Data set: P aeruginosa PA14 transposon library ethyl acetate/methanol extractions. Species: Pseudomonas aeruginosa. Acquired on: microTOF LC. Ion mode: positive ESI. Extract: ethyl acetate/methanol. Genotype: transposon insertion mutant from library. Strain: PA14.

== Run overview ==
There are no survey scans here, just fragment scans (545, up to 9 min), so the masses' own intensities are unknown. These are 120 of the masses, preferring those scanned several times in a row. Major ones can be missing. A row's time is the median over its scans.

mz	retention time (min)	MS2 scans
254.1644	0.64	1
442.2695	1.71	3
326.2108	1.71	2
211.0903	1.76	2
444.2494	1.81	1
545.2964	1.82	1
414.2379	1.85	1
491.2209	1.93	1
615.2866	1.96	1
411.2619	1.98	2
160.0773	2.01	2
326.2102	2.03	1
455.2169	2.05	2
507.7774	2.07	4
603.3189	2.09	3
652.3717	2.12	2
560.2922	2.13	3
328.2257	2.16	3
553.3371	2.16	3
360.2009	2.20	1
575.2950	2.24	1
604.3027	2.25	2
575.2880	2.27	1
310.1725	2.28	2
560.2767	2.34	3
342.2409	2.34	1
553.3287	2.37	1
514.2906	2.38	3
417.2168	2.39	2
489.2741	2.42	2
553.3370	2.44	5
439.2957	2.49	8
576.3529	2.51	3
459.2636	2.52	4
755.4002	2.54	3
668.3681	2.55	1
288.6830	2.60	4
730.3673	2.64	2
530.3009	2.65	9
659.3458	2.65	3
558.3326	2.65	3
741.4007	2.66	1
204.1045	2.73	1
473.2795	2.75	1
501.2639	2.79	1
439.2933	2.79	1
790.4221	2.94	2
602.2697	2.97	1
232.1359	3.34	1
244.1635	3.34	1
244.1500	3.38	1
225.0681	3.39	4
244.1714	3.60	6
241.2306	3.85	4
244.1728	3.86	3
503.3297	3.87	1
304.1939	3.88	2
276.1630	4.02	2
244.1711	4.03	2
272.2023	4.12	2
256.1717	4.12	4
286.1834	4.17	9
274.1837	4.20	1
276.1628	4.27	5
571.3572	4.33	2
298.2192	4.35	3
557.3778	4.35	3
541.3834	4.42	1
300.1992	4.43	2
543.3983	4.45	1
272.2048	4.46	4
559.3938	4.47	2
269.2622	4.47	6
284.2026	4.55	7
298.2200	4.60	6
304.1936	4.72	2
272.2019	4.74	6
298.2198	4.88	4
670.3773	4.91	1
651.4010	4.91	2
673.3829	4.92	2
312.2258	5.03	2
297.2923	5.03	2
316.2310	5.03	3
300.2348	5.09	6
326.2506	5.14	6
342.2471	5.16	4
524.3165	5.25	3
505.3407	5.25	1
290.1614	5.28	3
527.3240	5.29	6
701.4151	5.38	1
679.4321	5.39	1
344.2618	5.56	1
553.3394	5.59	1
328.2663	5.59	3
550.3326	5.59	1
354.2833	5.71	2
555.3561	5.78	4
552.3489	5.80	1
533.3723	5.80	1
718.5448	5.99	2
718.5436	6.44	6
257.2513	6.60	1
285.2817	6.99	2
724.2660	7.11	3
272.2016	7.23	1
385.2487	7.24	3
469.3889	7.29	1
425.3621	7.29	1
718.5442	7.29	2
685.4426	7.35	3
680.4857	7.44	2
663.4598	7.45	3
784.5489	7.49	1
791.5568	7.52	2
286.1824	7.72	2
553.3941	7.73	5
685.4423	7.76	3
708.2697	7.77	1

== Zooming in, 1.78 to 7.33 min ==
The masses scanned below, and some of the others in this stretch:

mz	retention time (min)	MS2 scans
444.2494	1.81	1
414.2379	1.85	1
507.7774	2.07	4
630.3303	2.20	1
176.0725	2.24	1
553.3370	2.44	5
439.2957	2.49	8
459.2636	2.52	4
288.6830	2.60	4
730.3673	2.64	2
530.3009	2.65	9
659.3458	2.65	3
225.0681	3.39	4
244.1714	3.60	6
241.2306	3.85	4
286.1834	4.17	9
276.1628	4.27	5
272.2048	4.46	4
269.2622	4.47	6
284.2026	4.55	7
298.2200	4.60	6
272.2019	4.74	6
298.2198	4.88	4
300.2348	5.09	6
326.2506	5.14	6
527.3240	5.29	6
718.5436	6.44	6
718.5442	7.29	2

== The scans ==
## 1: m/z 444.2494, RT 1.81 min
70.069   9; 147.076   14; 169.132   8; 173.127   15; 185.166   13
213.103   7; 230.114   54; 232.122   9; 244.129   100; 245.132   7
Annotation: Ion C19H34N5O7+, likely [M+H]+ of C19H33N5O7; structure open. (p = 0.93).
Peak formulas, by exact mass: m/z 244.129 C10H18N3O4+; m/z 230.114 C9H16N3O4+; m/z 213.103 C13H13N2O+; m/z 185.166 C10H21N2O+; m/z 147.076 C5H11N2O3+
Structure candidates for C19H33N5O7 [M+H]+, most likely first: CC(C)C(NC(=O)C(N)C(C)O)C(=O)N1CCCC1C(=O)NC(CCC(N)=O)C(=O)O (in silico): 8%; CCC(C)C(NC(=O)C(N)CO)C(=O)N1CCCC1C(=O)NC(CCC(N)=O)C(=O)O (in silico): 5%; something else: 87%

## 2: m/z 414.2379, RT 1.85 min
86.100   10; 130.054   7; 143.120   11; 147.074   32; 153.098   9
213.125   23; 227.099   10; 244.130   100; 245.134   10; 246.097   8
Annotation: Ion C18H32N5O6+, likely [M+H]+ of C18H31N5O6; structure open. (p = 0.93). Likely class: Polypeptides.
Peak formulas, by exact mass: m/z 246.097 C10H16NO6+ (C8H16N4 lost); m/z 244.130 C10H18N3O4+ (C8H14N2O2 lost); m/z 227.099 C5H15N4O6+ (C13H17N lost)
Structure candidates for C18H31N5O6 [M+H]+, most likely first: CCC(C)C(NC(=O)CN)C(=O)N1CCCC1C(=O)NC(CCC(N)=O)C(=O)O (in silico): 12%; CC(C)CC(NC(=O)CN)C(=O)N1CCCC1C(=O)NC(CCC(N)=O)C(=O)O (in silico): 8%; something else: 80%

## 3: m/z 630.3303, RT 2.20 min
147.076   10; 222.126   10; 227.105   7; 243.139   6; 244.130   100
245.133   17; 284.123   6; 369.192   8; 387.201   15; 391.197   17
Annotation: Ion C30H44N7O8+, likely [M+H]+ of C30H43N7O8; structure open. (p = 0.90). Likely class: Polypeptides.
Peak formulas, by exact mass: m/z 147.076 C5H11N2O3+
Structure candidates for C30H43N7O8 [M+H]+, most likely first: NCCCCC(NC(=O)C1CCC(=O)N1)C(=O)NC(Cc1ccccc1)C(=O)N1CCCC1C(=O)NC(CCC(N)=O)C(=O)O (in silico): 23%; something else: 77%

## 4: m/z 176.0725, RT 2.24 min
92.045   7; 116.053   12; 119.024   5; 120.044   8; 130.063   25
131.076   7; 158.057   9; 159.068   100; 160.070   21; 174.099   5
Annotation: Ion C10H10NO2+, likely [M+H]+ of C10H9NO2; structure open. (p = 0.94).
Peak formulas, by exact mass: m/z 120.044 C7H6NO+ (C3H4O lost)
Structure candidates for C10H9NO2 [M+H]+, most likely first: 1-hydroxy-2-methylquinolin-4-one, Cc1cc(=O)c2ccccc2n1O: 16%; 6-Methoxyquinoline N-oxide, COc1ccc2c(ccc[n+]2[O-])c1: 6%; 4-methoxy-1-oxidoquinolin-1-ium, COc1cc[n+]([O-])c2ccccc12: 3%; something else: 75%

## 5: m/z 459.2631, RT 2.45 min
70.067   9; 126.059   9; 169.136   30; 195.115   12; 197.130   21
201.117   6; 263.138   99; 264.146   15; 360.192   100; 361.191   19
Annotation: Ion C24H35N4O5+, likely [M+H]+ of C24H34N4O5; structure open. (p = 0.95). Likely class: Polypeptides.
Peak formulas, by exact mass: m/z 360.192 C19H26N3O4+ (C5H9NO lost); m/z 197.130 C10H17N2O2+; m/z 195.115 C15H15+; m/z 70.067 C4H8N+
Structure candidates for C24H34N4O5 [M+H]+, most likely first: CC(C)C(N)C(=O)N1CCCC1C(=O)N1CCCC1C(=O)NC(Cc1ccccc1)C(=O)O (in silico): 23%; something else: 77%

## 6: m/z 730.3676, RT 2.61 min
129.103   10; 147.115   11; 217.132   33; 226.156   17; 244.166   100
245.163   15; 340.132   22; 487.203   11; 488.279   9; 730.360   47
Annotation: Ion C35H52N7O8S+, likely [M+H]+ of C35H51N7O8S; structure open. (p = 0.97). Likely class: Polypeptides.
Peak formulas, by exact mass: m/z 730.360 precursor; m/z 244.166 C11H22N3O3+; m/z 226.156 C11H20N3O2+; m/z 147.115 C6H15N2O2+; m/z 129.103 C6H13N2O+
Structure candidates for C35H51N7O8S [M+H]+, most likely first: CSCCC(NC(=O)C1CCC(=O)N1)C(=O)N1CCCC1C(=O)NC(Cc1ccccc1)C(=O)N1CCCC1C(=O)NC(CCCCN)C(=O)O (in silico): 22%; something else: 78%

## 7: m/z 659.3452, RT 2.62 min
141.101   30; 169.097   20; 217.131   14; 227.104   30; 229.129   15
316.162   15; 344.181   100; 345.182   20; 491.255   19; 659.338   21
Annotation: Ion C32H47N6O9+, likely [M+H]+ of C32H46N6O9; structure open. (p = 0.92). Likely class: Carboxylic acids and derivatives.
Peak formulas, by exact mass: m/z 659.338 precursor; m/z 229.129 C9H17N4O3+; m/z 169.097 C8H13N2O2+; m/z 141.101 C7H13N2O+
Structure candidates for C32H46N6O9 [M+H]+, most likely first: CC(N)C(=O)N1CCCC1C(=O)NC(Cc1ccccc1)C(=O)N1CCCC1C(=O)NC(CCC(=O)O)C(=O)NC(C(=O)O)C(C)C (in silico): 22%; something else: 78%

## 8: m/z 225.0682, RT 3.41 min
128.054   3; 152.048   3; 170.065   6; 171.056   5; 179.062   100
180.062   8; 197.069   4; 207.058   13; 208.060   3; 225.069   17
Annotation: phenazine-1-carboxylic acid, O=C(O)c1cccc2nc3ccccc3nc12; C13H8N2O2, [M+H]+. No standard was run. (p = 0.93).
Peak formulas, by exact mass: m/z 207.058 C13H7N2O+ (H2O lost); m/z 179.062 C12H7N2+ (CH2O2 lost); m/z 171.056 C10H7N2O+ (C3H2O lost)
Structure candidates for C13H8N2O2 [M+H]+, most likely first: phenazine-1-carboxylic acid, O=C(O)c1cccc2nc3ccccc3nc12: 93%; something else: 7%

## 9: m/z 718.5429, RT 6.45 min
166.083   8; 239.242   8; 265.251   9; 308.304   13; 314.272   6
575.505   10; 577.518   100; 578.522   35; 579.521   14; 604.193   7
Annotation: Ion C39H77NO8P+, likely [M+H]+ of C39H76NO8P; structure open. (p = 0.91). Likely class: Glycerophospholipids.
Peak formulas, by exact mass: m/z 577.518 C37H69O4+ (C2H8NO4P lost); m/z 575.505 C37H67O4+; m/z 265.251 C18H33O+

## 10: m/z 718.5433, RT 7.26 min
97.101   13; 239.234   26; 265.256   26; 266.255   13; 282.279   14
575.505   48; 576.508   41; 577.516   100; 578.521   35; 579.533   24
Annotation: Ion formula C39H77NO8P+; adduct and structure open. (p = 0.95). Likely class: Glycerophospholipids.
Peak formulas, by exact mass: m/z 577.516 C37H69O4+ (C2H8NO4P lost); m/z 576.508 C33H71NO4P+ (C6H6O4 lost); m/z 575.505 C37H67O4+; m/z 282.279 C18H36NO+; m/z 97.101 C7H13+

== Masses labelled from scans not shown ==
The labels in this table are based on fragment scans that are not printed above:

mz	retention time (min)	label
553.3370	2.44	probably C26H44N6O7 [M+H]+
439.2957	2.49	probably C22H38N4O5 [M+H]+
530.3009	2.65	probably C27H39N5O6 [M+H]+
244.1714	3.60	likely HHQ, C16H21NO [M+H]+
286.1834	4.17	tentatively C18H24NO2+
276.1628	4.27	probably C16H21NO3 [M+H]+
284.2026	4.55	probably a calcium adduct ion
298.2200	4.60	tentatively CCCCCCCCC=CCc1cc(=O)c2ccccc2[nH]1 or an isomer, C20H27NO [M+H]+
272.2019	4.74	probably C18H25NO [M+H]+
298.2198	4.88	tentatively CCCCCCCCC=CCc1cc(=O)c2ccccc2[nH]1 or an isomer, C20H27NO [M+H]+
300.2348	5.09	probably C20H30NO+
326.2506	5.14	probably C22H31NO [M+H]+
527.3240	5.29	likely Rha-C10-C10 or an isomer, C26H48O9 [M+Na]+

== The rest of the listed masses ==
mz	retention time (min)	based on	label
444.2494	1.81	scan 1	probably C19H33N5O7 [M+H]+
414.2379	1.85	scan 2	probably C18H31N5O6 [M+H]+
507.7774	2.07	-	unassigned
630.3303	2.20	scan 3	probably C30H43N7O8 [M+H]+
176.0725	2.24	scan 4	probably C10H9NO2 [M+H]+
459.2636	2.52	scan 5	probably C24H34N4O5 [M+H]+
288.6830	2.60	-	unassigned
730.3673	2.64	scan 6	probably C35H51N7O8S [M+H]+
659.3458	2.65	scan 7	probably C32H46N6O9 [M+H]+
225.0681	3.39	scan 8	phenazine-1-carboxylic acid, C13H8N2O2 [M+H]+
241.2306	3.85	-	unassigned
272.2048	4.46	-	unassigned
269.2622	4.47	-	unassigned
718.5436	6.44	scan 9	probably C39H76NO8P [M+H]+
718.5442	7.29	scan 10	C39H77NO8P+